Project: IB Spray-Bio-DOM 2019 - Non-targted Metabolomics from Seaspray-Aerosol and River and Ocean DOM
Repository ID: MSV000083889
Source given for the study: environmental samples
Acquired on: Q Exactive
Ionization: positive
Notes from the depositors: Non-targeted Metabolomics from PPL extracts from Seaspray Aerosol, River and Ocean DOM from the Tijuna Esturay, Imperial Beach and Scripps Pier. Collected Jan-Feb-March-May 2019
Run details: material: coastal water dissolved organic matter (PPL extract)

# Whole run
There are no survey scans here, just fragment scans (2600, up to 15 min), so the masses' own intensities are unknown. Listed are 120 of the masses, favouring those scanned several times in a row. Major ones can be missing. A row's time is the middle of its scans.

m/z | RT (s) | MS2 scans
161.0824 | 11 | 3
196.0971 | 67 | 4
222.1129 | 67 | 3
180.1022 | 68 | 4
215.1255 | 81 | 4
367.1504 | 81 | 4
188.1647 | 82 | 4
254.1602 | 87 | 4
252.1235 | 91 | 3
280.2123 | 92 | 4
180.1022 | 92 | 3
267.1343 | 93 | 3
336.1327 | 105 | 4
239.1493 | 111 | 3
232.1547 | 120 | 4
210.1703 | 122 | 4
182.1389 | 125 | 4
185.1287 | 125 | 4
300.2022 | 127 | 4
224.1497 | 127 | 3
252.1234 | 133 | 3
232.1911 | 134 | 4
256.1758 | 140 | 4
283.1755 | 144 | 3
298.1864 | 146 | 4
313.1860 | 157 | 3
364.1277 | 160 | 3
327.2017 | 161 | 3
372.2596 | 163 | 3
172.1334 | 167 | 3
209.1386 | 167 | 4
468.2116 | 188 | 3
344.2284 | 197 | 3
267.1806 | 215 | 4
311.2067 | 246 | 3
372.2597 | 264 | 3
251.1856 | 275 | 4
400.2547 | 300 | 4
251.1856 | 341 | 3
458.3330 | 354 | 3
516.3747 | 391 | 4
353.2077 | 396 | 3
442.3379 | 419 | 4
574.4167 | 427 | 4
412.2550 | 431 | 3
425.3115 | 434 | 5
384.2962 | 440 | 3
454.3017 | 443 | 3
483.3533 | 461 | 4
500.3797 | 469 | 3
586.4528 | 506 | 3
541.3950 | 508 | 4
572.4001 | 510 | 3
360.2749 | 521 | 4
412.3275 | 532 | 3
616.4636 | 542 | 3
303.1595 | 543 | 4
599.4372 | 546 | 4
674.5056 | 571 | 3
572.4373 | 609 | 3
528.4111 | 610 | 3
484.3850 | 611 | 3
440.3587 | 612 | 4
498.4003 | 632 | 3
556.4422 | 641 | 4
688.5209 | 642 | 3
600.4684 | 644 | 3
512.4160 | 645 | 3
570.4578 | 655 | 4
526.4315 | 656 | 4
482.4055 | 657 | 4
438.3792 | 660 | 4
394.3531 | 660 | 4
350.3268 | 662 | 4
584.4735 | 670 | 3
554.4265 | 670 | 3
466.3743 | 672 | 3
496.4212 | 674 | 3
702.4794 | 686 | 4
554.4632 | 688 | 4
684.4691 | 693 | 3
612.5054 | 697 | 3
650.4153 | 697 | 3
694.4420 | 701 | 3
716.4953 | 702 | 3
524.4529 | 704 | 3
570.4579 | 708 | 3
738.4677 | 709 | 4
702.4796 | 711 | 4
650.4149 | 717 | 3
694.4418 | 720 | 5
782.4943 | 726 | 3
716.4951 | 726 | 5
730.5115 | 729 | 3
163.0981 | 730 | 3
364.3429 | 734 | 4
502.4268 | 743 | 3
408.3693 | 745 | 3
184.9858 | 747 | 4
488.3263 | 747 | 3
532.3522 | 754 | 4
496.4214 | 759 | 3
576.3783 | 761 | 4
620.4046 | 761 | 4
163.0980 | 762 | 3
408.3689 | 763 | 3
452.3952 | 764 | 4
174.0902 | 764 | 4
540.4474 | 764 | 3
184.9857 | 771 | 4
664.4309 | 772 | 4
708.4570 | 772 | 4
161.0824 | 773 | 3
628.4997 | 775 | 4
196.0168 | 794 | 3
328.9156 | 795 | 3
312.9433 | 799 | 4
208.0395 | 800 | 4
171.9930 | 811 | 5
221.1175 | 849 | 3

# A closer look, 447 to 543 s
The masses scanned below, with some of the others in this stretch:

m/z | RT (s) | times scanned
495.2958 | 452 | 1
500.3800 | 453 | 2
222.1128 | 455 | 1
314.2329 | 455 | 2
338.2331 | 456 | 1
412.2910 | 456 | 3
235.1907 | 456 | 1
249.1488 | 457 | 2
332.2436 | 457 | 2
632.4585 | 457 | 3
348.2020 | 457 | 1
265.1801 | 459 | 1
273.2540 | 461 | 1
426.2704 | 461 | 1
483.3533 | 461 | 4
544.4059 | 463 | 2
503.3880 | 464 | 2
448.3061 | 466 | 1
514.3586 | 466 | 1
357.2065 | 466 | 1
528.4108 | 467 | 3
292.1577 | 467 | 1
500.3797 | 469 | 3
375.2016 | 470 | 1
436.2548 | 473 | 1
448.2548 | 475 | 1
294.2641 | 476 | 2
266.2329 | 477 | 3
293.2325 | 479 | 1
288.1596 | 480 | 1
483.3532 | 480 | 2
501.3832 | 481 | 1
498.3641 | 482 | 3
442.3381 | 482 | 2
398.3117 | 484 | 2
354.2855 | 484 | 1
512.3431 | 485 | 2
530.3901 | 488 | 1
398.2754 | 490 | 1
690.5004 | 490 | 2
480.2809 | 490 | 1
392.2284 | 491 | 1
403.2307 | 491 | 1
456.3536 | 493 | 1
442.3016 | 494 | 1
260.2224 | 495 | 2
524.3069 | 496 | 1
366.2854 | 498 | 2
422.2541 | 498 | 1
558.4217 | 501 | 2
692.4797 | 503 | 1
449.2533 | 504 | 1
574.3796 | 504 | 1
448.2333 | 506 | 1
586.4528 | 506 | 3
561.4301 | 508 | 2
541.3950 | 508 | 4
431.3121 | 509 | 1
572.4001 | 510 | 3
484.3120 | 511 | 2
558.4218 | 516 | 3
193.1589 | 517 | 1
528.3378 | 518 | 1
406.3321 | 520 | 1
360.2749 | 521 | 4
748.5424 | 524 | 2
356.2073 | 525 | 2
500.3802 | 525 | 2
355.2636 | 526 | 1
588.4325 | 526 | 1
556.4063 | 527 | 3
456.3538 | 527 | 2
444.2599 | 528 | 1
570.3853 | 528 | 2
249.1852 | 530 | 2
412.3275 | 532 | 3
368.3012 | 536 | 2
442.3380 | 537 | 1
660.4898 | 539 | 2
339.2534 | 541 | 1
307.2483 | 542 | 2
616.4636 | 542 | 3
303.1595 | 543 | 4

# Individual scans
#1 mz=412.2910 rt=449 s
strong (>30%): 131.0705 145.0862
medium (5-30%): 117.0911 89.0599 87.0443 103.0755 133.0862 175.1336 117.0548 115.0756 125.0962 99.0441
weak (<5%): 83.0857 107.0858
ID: Ion C19H42NO8+, likely [M+NH4]+ of C19H38O8; structure open.
Peaks:
- 83.0857: C6H11+
- 87.0443: C4H7O2+
- 89.0599: C4H9O2+
- 99.0441: C5H7O2+
- 103.0755: C5H11O2+
- 107.0858: C8H11+
- 115.0756: C6H11O2+
- 117.0548: C5H9O3+
- 117.0911: C6H13O2+
- 125.0962: C8H13O+
- 131.0705: C6H11O3+
- 145.0862: C7H13O3+
- 175.1336: C9H19O3+
Candidates for C19H38O8 [M+NH4]+, with the chance of each:
- CCCCOCCOCCOCCOCCOCCOCCC(=O)OCC, p=0.46
- CCC(C)COCCOCCOCCOCCOCCOCCC(=O)OC, p=0.04
- none of these, p=0.50

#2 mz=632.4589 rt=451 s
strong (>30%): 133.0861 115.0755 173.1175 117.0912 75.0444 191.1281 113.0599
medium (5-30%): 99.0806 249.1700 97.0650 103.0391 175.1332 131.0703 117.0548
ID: [M+NH4]+ of C30H62O12; a weak lead is CC(O)COC(C)COC(C)COC(COCC(C)OCC(C)OC(C)CO)COCC(C)OCC(C)OC(C)CO or something close to it.
Peaks:
- 75.0444: C3H7O2+
- 97.0650: C6H9O+
- 99.0806: C6H11O+
- 103.0391: C4H7O3+
- 113.0599: C6H9O2+
- 115.0755: C6H11O2+
- 117.0548: C5H9O3+
- 117.0912: C6H13O2+
- 131.0703: C6H11O3+
- 173.1175: C9H17O3+
- 175.1332: C9H19O3+
- 191.1281: C9H19O4+
- 249.1700: C12H25O5+

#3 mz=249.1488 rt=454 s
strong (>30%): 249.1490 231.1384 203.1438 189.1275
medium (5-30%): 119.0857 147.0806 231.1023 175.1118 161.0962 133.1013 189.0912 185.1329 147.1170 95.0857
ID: The ion is C15H21O3+.
Peaks:
- 95.0857: C7H11+
- 119.0857: C9H11+
- 147.0806: C10H11O+
- 147.1170: C11H15+
- 161.0962: C11H13O+ (C4H8O2 lost)
- 175.1118: C12H15O+ (C3H6O2 lost)
- 185.1329: C14H17+ (CH2O2 + H2O lost)
- 189.0912: C12H13O2+ (C3H8O lost)
- 189.1275: C13H17O+ (C2H4O2 lost)
- 203.1438: C14H19O+ (CH2O2 lost)
- 231.1384: C15H19O2+ (H2O lost)
- 249.1490: C15H21O3+ (precursor)

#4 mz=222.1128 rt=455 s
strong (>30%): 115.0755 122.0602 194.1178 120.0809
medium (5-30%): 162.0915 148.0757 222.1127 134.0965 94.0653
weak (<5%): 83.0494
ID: The ion is C12H16NO3+.
Peaks:
- 83.0494: C5H7O+
- 94.0653: C6H8N+
- 115.0755: C6H11O2+
- 120.0809: C8H10N+
- 122.0602: C7H8NO+
- 134.0965: C9H12N+ (C3H4O3 lost)
- 148.0757: C9H10NO+ (C3H6O2 lost)
- 162.0915: C10H12NO+ (C2H4O2 lost)
- 194.1178: C11H16NO2+ (CO lost)
- 222.1127: C12H16NO3+ (precursor)

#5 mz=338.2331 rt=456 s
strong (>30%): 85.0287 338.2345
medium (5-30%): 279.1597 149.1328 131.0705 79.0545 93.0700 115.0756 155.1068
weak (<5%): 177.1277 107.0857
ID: [M+H]+ of CAR 12:3, C19H31NO4 (rule-based lipid annotation).
Peaks:
- 79.0545: C6H7+
- 85.0287: C4H5O2+
- 93.0700: C7H9+
- 107.0857: C8H11+
- 115.0756: C6H11O2+
- 131.0705: C6H11O3+
- 149.1328: C11H17+
- 155.1068: C9H15O2+
- 177.1277: C12H17O+
- 279.1597: C16H23O4+ (C3H9N lost)
- 338.2345: C19H32NO4+ (precursor)

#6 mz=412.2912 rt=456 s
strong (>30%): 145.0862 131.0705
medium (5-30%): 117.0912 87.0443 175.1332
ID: Ion C19H42NO8+, likely [M+NH4]+ of C19H38O8; structure open.
Peaks:
- 87.0443: C4H7O2+
- 117.0912: C6H13O2+
- 131.0705: C6H11O3+
- 145.0862: C7H13O3+
- 175.1332: C9H19O3+
Candidates for C19H38O8 [M+NH4]+, with the chance of each:
- CCCCOCCOCCOCCOCCOCCOCCC(=O)OCC, p=0.46
- CCC(C)COCCOCCOCCOCCOCCOCCC(=O)OC, p=0.04
- none of these, p=0.50

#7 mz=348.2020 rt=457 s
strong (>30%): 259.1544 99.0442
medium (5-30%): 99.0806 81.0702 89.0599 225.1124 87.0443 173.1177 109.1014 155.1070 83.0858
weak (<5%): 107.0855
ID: Ion C16H30NO7+, likely [M+NH4]+ of C16H26O7; structure open.
Peaks:
- 81.0702: C6H9+
- 83.0858: C6H11+
- 87.0443: C4H7O2+
- 89.0599: C4H9O2+
- 99.0442: C5H7O2+
- 99.0806: C6H11O+
- 107.0855: C8H11+
- 109.1014: C8H13+
- 155.1070: C9H15O2+
- 173.1177: C9H17O3+
- 259.1544: C13H23O5+ (C3H7NO2 lost)

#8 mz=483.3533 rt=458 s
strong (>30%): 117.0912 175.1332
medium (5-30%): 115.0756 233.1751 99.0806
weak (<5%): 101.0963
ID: Tentatively PPG (8), CC(O)COC(C)COC(C)COC(C)COC(C)COC(C)COC(C)COC(C)CO (C24H50O9, [M+H]+). Likely class: Organooxygen compounds.
Peaks:
- 99.0806: C6H11O+
- 101.0963: C6H13O+
- 115.0756: C6H11O2+
- 117.0912: C6H13O2+
- 175.1332: C9H19O3+
- 233.1751: C12H25O4+
Candidates for C24H50O9 [M+H]+, with the chance of each:
- PPG (8), CC(O)COC(C)COC(C)COC(C)COC(C)COC(C)COC(C)COC(C)CO, p=0.63
- CC(O)COC(C)COC(C)COC(C)COCC(C)OCC(C)OCC(C)OCC(C)O, p=0.06
- OCCCOCCCOCCCOCCCOCCCOCCCOCCCOCCCO, p=0.06
- none of these, p=0.25

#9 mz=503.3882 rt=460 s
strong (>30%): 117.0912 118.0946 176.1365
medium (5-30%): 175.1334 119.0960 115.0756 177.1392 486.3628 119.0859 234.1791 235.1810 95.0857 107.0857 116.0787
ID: Neutral losses: NH3 to 486.3628. Small ions: 119.0859 C9H11+, 117.0912 C6H13O2+, 115.0756 C6H11O2+, 107.0857 C8H11+, 95.0857 C7H11+.

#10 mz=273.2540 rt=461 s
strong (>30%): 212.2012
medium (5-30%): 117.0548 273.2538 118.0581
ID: The ion is C15H33N2O2+.
Peaks:
- 212.2012: C13H26NO+ (C2H7NO lost)
- 273.2538: C15H33N2O2+ (precursor)

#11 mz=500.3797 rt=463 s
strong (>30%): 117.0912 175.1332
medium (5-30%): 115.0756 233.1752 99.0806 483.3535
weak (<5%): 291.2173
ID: Likely PPG (8), CC(O)COC(C)COC(C)COC(C)COC(C)COC(C)COC(C)COC(C)CO (C24H50O9, [M+NH4]+). Likely class: Organooxygen compounds.
Peaks:
- 99.0806: C6H11O+
- 115.0756: C6H11O2+
- 117.0912: C6H13O2+
- 175.1332: C9H19O3+
- 233.1752: C12H25O4+
- 483.3535: C24H51O9+ (NH3 lost)
Candidates for C24H50O9 [M+NH4]+, with the chance of each:
- PPG (8), CC(O)COC(C)COC(C)COC(C)COC(C)COC(C)COC(C)COC(C)CO, p=0.77
- OCCCOCCCOCCCOCCCOCCCOCCCOCCCOCCCO, p=0.05
- CC(O)COC(C)COC(C)COC(C)COCC(C)OCC(C)OCC(C)OCC(C)O, p=0.04
- none of these, p=0.14

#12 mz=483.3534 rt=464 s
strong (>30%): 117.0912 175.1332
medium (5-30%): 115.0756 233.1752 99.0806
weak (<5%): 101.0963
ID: Tentatively PPG (8), CC(O)COC(C)COC(C)COC(C)COC(C)COC(C)COC(C)COC(C)CO (C24H50O9, [M+H]+). Likely class: Organooxygen compounds.
Peaks:
- 99.0806: C6H11O+
- 101.0963: C6H13O+
- 115.0756: C6H11O2+
- 117.0912: C6H13O2+
- 175.1332: C9H19O3+
- 233.1752: C12H25O4+
Candidates for C24H50O9 [M+H]+, with the chance of each:
- PPG (8), CC(O)COC(C)COC(C)COC(C)COC(C)COC(C)COC(C)COC(C)CO, p=0.63
- CC(O)COC(C)COC(C)COC(C)COCC(C)OCC(C)OCC(C)OCC(C)O, p=0.06
- OCCCOCCCOCCCOCCCOCCCOCCCOCCCOCCCO, p=0.06
- none of these, p=0.25

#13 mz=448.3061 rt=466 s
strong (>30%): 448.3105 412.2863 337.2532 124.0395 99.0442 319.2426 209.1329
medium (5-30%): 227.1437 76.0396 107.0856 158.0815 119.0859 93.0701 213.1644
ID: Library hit: glycocholic acid; C26H43NO6; [M+H-H2O]+; CC(CCC(=O)NCC(=O)O)C1CCC2C3C(O)CC4CC(O)CCC4(C)C3CC(O)C12C. Belongs to Lipids and lipid-like molecules > Steroids and steroid derivatives.
Peaks:
- 76.0396: C2H6NO2+
- 93.0701: C7H9+
- 107.0856: C8H11+
- 119.0859: C9H11+
- 158.0815: C7H12NO3+ from *C(C)CCC(=O)NCC(=O)O
- 209.1329: C16H17+
- 213.1644: C16H21+
- 227.1437: C16H19O+
- 319.2426: C24H31+
- 337.2532: C24H33O+
- 412.2863: C26H38NO3+ (2 H2O lost)
- 448.3105: C26H42NO5+ (precursor)

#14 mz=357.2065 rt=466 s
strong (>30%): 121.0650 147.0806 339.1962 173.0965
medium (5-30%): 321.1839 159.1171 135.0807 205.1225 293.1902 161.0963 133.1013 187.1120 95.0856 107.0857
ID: The ion is C22H29O4+. Likely class: Steroids and steroid derivatives.
Peaks:
- 95.0856: C7H11+
- 107.0857: C8H11+
- 121.0650: C8H9O+
- 135.0807: C9H11O+
- 147.0806: C10H11O+
- 159.1171: C12H15+
- 161.0963: C11H13O+
- 173.0965: C12H13O+
- 187.1120: C13H15O+
- 205.1225: C13H17O2+
- 293.1902: C21H25O+ (CH2O2 + H2O lost)
- 339.1962: C22H27O3+ (H2O lost)

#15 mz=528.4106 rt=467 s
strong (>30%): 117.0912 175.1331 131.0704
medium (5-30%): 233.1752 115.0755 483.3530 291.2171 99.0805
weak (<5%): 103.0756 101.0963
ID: Ion C26H58NO9+, likely [M+NH4]+ of C26H54O9; structure open. Likely class: Organooxygen compounds.
Peaks:
- 99.0805: C6H11O+
- 101.0963: C6H13O+
- 103.0756: C5H11O2+
- 115.0755: C6H11O2+
- 117.0912: C6H13O2+
- 131.0704: C6H11O3+
- 175.1331: C9H19O3+
- 233.1752: C12H25O4+
- 483.3530: C24H51O9+ (C2H7N lost)
Candidates for C26H54O9 [M+NH4]+, with the chance of each:
- CCOCC(C)OCC(C)OCC(C)OCC(C)OCC(C)OCC(C)OCC(C)OCC(C)O, p=0.24
- CCOC(C)COC(C)COC(C)COC(C)COC(C)COC(C)COC(C)COC(C)CO, p=0.15
- none of these, p=0.61

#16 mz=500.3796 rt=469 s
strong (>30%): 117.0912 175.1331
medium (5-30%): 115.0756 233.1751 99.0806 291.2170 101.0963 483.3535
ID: Likely PPG (8), CC(O)COC(C)COC(C)COC(C)COC(C)COC(C)COC(C)COC(C)CO (C24H50O9, [M+NH4]+). Likely class: Organooxygen compounds.
Peaks:
- 99.0806: C6H11O+
- 101.0963: C6H13O+
- 115.0756: C6H11O2+
- 117.0912: C6H13O2+
- 175.1331: C9H19O3+
- 233.1751: C12H25O4+
- 483.3535: C24H51O9+ (NH3 lost)
Candidates for C24H50O9 [M+NH4]+, with the chance of each:
- PPG (8), CC(O)COC(C)COC(C)COC(C)COC(C)COC(C)COC(C)COC(C)CO, p=0.77
- OCCCOCCCOCCCOCCCOCCCOCCCOCCCOCCCO, p=0.05
- CC(O)COC(C)COC(C)COC(C)COCC(C)OCC(C)OCC(C)OCC(C)O, p=0.04
- none of these, p=0.14

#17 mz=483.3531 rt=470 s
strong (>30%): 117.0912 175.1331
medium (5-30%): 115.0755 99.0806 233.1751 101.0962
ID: Tentatively PPG (8), CC(O)COC(C)COC(C)COC(C)COC(C)COC(C)COC(C)COC(C)CO (C24H50O9, [M+H]+). Likely class: Organooxygen compounds.
Peaks:
- 99.0806: C6H11O+
- 101.0962: C6H13O+
- 115.0755: C6H11O2+
- 117.0912: C6H13O2+
- 175.1331: C9H19O3+
- 233.1751: C12H25O4+
Candidates for C24H50O9 [M+H]+, with the chance of each:
- PPG (8), CC(O)COC(C)COC(C)COC(C)COC(C)COC(C)COC(C)COC(C)CO, p=0.63
- CC(O)COC(C)COC(C)COC(C)COCC(C)OCC(C)OCC(C)OCC(C)O, p=0.06
- OCCCOCCCOCCCOCCCOCCCOCCCOCCCOCCCO, p=0.06
- none of these, p=0.25

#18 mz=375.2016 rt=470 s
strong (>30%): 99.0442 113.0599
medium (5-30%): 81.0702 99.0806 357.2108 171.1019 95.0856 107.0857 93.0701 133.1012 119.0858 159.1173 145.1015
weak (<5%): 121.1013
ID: Ion C18H31O8+, likely [M+H]+ of C18H30O8; structure open.
Peaks:
- 81.0702: C6H9+
- 93.0701: C7H9+
- 95.0856: C7H11+
- 99.0442: C5H7O2+
- 99.0806: C6H11O+
- 107.0857: C8H11+
- 113.0599: C6H9O2+
- 119.0858: C9H11+
- 121.1013: C9H13+
- 145.1015: C11H13+
- 159.1173: C12H15+
- 171.1019: C9H15O3+

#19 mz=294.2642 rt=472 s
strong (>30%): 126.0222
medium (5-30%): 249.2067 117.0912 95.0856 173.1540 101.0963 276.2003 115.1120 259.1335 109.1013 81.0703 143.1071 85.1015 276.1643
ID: The ion is C15H36NO4+. A better scan would help confirm this. Much of the strong signal is not assigned to this ion.

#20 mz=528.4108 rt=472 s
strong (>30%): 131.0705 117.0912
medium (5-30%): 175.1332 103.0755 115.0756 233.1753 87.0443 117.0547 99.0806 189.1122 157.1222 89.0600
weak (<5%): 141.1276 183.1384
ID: Ion C26H58NO9+, likely [M+NH4]+ of C26H54O9; structure open.
Peaks:
- 87.0443: C4H7O2+
- 89.0600: C4H9O2+
- 99.0806: C6H11O+
- 103.0755: C5H11O2+
- 115.0756: C6H11O2+
- 117.0547: C5H9O3+
- 117.0912: C6H13O2+
- 131.0705: C6H11O3+
- 141.1276: C9H17O+
- 157.1222: C9H17O2+
- 175.1332: C9H19O3+
- 183.1384: C11H19O2+
- 189.1122: C9H17O4+
- 233.1753: C12H25O4+

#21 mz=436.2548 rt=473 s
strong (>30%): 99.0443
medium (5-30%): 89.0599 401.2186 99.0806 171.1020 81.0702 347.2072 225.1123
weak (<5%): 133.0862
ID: Ion C20H38NO9+, likely [M+NH4]+ of C20H34O9; structure open.
Peaks:
- 81.0702: C6H9+
- 89.0599: C4H9O2+
- 99.0443: C5H7O2+
- 99.0806: C6H11O+
- 171.1020: C9H15O3+
- 225.1123: C12H17O4+
- 347.2072: C17H31O7+ (C3H7NO2 lost)
- 401.2186: C20H33O8+ (H2O + NH3 lost)

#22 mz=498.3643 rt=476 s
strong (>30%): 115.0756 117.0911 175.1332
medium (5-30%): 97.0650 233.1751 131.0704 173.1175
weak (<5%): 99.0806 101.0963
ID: Ion C24H52NO9+, likely [M+NH4]+ of C24H48O9; structure open.
Peaks:
- 97.0650: C6H9O+
- 99.0806: C6H11O+
- 101.0963: C6H13O+
- 115.0756: C6H11O2+
- 117.0911: C6H13O2+
- 131.0704: C6H11O3+
- 173.1175: C9H17O3+
- 175.1332: C9H19O3+
- 233.1751: C12H25O4+

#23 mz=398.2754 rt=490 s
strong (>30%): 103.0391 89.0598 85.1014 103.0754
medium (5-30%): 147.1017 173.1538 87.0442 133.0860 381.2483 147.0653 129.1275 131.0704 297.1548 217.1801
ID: [M+NH4]+ of C18H36O8; a weak lead is CCCCCCOCCOCCOCCOCCOCCOCC(=O)O or something close to it.
Peaks:
- 85.1014: C6H13+
- 87.0442: C4H7O2+
- 89.0598: C4H9O2+
- 103.0391: C4H7O3+
- 103.0754: C5H11O2+
- 129.1275: C8H17O+
- 131.0704: C6H11O3+
- 147.0653: C6H11O4+
- 147.1017: C7H15O3+
- 173.1538: C10H21O2+
- 217.1801: C12H25O3+
- 297.1548: C12H25O8+
- 381.2483: C18H37O8+ (NH3 lost)
Candidates for C18H36O8 [M+NH4]+, with the chance of each:
- CCCCCCOCCOCCOCCOCCOCCOCC(=O)O, p=0.42
- none of these, p=0.58

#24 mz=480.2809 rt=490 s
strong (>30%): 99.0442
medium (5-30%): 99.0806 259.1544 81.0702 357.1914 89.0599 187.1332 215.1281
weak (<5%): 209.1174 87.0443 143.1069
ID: Ion C22H42NO10+, likely [M+NH4]+ of C22H38O10; structure open.
Peaks:
- 81.0702: C6H9+
- 87.0443: C4H7O2+
- 89.0599: C4H9O2+
- 99.0442: C5H7O2+
- 99.0806: C6H11O+
- 143.1069: C8H15O2+
- 187.1332: C10H19O3+
- 209.1174: C12H17O3+
- 215.1281: C11H19O4+
- 259.1544: C13H23O5+

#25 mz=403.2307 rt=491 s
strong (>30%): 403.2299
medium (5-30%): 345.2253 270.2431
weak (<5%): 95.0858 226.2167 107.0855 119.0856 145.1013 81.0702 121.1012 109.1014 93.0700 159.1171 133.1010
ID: Appears at about the same time as scan 23, and together they fit one molecule, C18H36O8, as [M+NH4]+ there and [M+Na]+ here. The ion is then C18H36NaO8+.
Peaks:
- 81.0702: C6H9+
- 93.0700: C7H9+
- 95.0858: C7H11+
- 107.0855: C8H11+
- 109.1014: C8H13+
- 119.0856: C9H11+
- 121.1012: C9H13+
- 145.1013: C11H13+
- 159.1171: C12H15+
- 345.2253: C16H34NaO6+ (C2H2O2 lost)
- 403.2299: C18H36NaO8+ (precursor)

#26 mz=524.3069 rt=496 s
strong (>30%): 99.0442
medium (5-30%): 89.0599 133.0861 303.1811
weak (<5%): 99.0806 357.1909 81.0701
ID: Ion C24H46NO11+, likely [M+NH4]+ of C24H42O11; structure open. Likely class: Organooxygen compounds.
Peaks:
- 81.0701: C6H9+
- 89.0599: C4H9O2+
- 99.0442: C5H7O2+
- 99.0806: C6H11O+
- 303.1811: C15H27O6+

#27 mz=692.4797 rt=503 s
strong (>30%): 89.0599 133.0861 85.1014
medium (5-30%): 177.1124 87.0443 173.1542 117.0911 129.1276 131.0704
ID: Ion C32H70NO14+, likely [M+NH4]+ of C32H66O14; structure open. Likely class: Organooxygen compounds.
Peaks:
- 85.1014: C6H13+
- 87.0443: C4H7O2+
- 89.0599: C4H9O2+
- 117.0911: C6H13O2+
- 129.1276: C8H17O+
- 131.0704: C6H11O3+
- 173.1542: C10H21O2+
- 177.1124: C8H17O4+
Candidates for C32H66O14 [M+NH4]+, with the chance of each:
- CCCCCCOCCOCCOCCOCCOCCOCCOCCOCCOCCOCCOCCOCCOCCO (in silico), p=0.16
- none of these, p=0.84

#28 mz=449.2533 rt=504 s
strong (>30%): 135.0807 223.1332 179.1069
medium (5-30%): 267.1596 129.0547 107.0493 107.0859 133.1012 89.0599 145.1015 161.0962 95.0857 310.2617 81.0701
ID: Ion C25H37O7+, likely [M+H]+ of C25H36O7; structure open. Likely class: Benzene and substituted derivatives.
Peaks:
- 81.0701: C6H9+
- 95.0857: C7H11+
- 107.0493: C7H7O+
- 107.0859: C8H11+
- 129.0547: C6H9O3+
- 135.0807: C9H11O+
- 145.1015: C11H13+
- 161.0962: C11H13O+
- 179.1069: C11H15O2+
- 223.1332: C13H19O3+
- 267.1596: C15H23O4+
Candidates for C25H36O7 [M+H]+, with the chance of each:
- CC(C)(c1ccc(OCCOCCO)cc1)c1ccc(OCCOCCOCCO)cc1 (in silico), p=0.14
- CC(C)(c1ccc(OCCOCCO)cc1)c1ccc(OCCOCCO)c(CCO)c1, p=0.07
- CC(C)(c1ccc(OCCO)cc1)c1ccc(OCCOCCOCCOCCO)cc1 (in silico), p=0.05
- none of these, p=0.74

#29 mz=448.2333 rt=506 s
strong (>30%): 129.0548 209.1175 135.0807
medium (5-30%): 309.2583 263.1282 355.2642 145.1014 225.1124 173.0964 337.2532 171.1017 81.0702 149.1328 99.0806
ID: Ion C24H34NO7+, likely [M+NH4]+ of C24H30O7; structure open. Likely class: Benzene and substituted derivatives.
Peaks:
- 81.0702: C6H9+
- 99.0806: C6H11O+
- 129.0548: C6H9O3+
- 135.0807: C9H11O+
- 145.1014: C11H13+
- 149.1328: C11H17+
- 171.1017: C9H15O3+
- 173.0964: C12H13O+
- 209.1175: C12H17O3+
- 225.1124: C12H17O4+
- 263.1282: C15H19O4+
Candidates for C24H30O7 [M+NH4]+, with the chance of each:
- C=CC(=O)OCC(O)COc1ccc(C(C)(C)c2ccc(OCC(O)CO)cc2)cc1 (in silico), p=0.20
- none of these, p=0.80

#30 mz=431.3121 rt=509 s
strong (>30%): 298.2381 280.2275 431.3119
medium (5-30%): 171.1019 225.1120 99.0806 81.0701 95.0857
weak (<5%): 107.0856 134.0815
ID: Ion C22H43N2O6+, likely [M+H]+ of C22H42N2O6; structure open.
Peaks:
- 81.0701: C6H9+
- 95.0857: C7H11+
- 99.0806: C6H11O+
- 107.0856: C8H11+
- 134.0815: C5H12NO3+
- 171.1019: C9H15O3+
- 225.1120: C12H17O4+
- 280.2275: C17H30NO2+
- 298.2381: C17H32NO3+
- 431.3119: C22H43N2O6+ (precursor)
Candidates for C22H42N2O6 [M+H]+, with the chance of each:
- O=C(O)CCCCCCCCCCCCCC(=O)NCCN(CCO)CCC(=O)O (in silico), p=0.09
- CCCCCCCCCCC(CCC(=O)O)C(=O)NCCN(CCO)CCC(=O)O, p=0.07
- none of these, p=0.84

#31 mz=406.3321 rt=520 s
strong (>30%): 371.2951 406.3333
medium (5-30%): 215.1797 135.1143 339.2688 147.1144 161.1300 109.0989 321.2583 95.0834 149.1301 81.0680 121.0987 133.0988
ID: Neutral losses: H2O + NH3 to 371.2951. Candidate ion formulas, none certain: C25H44NO3+ 0.29.

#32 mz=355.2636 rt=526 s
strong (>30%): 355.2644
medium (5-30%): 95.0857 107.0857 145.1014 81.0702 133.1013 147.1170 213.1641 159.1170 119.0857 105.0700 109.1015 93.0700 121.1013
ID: The ion is C24H35O2+. Likely class: Steroids and steroid derivatives.
Peaks:
- 81.0702: C6H9+
- 93.0700: C7H9+
- 95.0857: C7H11+
- 105.0700: C8H9+
- 107.0857: C8H11+
- 109.1015: C8H13+
- 119.0857: C9H11+
- 121.1013: C9H13+
- 145.1014: C11H13+
- 147.1170: C11H15+
- 159.1170: C12H15+
- 213.1641: C16H21+
- 355.2644: C24H35O2+ (precursor)

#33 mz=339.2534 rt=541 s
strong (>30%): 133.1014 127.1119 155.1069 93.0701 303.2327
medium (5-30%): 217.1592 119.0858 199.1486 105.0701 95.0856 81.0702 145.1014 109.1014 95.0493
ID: The ion is C20H35O4+.
Peaks:
- 81.0702: C6H9+
- 93.0701: C7H9+
- 95.0493: C6H7O+
- 95.0856: C7H11+
- 105.0701: C8H9+
- 109.1014: C8H13+
- 119.0858: C9H11+
- 127.1119: C8H15O+
- 145.1014: C11H13+
- 155.1069: C9H15O2+
- 303.2327: C20H31O2+ (2 H2O lost)

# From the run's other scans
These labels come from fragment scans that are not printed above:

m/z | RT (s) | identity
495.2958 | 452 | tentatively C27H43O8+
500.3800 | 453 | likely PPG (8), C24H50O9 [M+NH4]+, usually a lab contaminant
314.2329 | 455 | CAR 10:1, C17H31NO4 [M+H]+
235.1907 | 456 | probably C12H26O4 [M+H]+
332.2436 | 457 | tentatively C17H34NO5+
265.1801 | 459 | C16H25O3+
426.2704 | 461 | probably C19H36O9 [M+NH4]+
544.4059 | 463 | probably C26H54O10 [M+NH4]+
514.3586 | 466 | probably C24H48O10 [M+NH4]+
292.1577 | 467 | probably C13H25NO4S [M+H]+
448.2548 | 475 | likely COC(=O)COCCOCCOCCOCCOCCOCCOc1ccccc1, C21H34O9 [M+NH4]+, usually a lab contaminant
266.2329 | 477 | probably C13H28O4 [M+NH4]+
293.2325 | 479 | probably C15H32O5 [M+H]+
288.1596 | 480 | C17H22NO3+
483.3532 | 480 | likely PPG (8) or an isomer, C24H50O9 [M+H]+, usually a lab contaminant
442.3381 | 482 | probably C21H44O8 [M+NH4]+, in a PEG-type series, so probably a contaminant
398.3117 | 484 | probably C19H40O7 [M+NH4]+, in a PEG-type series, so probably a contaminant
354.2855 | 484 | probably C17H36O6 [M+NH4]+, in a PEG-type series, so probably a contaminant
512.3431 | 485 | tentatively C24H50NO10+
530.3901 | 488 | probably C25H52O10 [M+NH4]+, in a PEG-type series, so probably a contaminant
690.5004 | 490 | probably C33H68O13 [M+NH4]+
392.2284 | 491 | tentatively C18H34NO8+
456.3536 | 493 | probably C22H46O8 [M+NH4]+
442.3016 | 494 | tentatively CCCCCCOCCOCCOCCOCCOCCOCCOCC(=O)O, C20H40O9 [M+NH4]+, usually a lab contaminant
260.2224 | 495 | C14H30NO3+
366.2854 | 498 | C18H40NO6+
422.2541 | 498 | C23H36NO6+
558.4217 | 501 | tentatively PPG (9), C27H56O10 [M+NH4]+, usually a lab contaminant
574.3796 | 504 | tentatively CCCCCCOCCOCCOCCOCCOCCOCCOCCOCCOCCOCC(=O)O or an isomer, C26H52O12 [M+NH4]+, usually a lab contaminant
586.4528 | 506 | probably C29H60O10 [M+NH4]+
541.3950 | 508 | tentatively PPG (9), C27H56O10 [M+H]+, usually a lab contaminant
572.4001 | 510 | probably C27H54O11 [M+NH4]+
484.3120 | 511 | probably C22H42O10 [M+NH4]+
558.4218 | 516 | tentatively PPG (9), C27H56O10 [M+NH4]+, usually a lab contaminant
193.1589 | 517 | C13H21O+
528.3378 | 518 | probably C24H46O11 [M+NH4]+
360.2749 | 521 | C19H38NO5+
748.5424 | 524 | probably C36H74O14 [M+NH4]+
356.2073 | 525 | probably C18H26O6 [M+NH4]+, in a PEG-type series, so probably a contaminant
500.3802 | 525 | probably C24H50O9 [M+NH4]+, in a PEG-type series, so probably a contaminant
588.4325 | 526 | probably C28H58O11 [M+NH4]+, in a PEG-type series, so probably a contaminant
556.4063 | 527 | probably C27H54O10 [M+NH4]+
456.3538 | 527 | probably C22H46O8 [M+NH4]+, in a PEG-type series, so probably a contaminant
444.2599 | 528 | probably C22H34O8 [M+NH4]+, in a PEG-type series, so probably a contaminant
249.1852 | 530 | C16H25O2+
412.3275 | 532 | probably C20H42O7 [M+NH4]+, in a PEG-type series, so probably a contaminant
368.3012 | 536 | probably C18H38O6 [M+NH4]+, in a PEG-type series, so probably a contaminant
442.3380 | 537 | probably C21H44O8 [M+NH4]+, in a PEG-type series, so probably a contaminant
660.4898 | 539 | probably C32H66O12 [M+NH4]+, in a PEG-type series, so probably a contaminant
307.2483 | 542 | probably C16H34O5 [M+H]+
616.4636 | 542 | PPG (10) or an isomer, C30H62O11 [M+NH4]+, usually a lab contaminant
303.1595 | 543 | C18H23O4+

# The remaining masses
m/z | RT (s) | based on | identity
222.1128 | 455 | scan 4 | C12H16NO3+
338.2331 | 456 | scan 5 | CAR 12:3, C19H31NO4 [M+H]+
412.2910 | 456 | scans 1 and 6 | probably C19H38O8 [M+NH4]+, in a PEG-type series, so probably a contaminant
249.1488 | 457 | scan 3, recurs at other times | C15H21O3+ (perhaps background, or a peak's tail)
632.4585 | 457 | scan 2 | tentatively CC(O)COC(C)COC(C)COC(COCC(C)OCC(C)OC(C)CO)COCC(C)OCC(C)OC(C)CO or an isomer, C30H62O12 [M+NH4]+, usually a lab contaminant
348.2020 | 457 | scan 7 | probably C16H26O7 [M+NH4]+
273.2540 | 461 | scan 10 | C15H33N2O2+
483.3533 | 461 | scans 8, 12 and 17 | tentatively PPG (8), C24H50O9 [M+H]+, usually a lab contaminant
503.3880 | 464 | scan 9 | unknown
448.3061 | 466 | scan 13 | putatively glycocholic acid, C26H43NO6 [M+H-H2O]+
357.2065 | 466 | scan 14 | C22H29O4+
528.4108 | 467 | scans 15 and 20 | probably C26H54O9 [M+NH4]+
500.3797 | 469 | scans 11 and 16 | likely PPG (8), C24H50O9 [M+NH4]+, usually a lab contaminant
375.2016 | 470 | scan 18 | probably C18H30O8 [M+H]+
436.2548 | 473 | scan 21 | probably C20H34O9 [M+NH4]+
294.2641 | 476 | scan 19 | probably C15H36NO4+ (the spectrum may be mixed)
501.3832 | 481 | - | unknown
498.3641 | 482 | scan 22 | probably C24H48O9 [M+NH4]+
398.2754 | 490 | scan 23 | tentatively CCCCCCOCCOCCOCCOCCOCCOCC(=O)O or an isomer, C18H36O8 [M+NH4]+, usually a lab contaminant
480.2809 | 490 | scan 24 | probably C22H38O10 [M+NH4]+
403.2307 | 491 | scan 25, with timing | probably [M+Na]+ of the molecule that gives 398.2754 (tentatively CCCCCCOCCOCCOCCOCCOCCOCC(=O)O or an isomer), usually a lab contaminant
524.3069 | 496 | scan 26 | probably C24H42O11 [M+NH4]+
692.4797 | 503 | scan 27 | probably C32H66O14 [M+NH4]+
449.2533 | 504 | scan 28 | probably C25H36O7 [M+H]+
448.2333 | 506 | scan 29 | probably C24H30O7 [M+NH4]+
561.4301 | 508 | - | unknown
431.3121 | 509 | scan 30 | probably C22H42N2O6 [M+H]+
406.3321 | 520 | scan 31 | unknown
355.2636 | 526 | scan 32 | C24H35O2+
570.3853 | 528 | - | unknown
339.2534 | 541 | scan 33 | C20H35O4+

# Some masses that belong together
- At 490 s, 2 masses probably come from one molecule, tentatively CCCCCCOCCOCCOCCOCCOCCOCC(=O)O or an isomer (C18H36O8), usually a lab contaminant: 398.2754 [M+NH4]+ and 403.2307 [M+Na]+.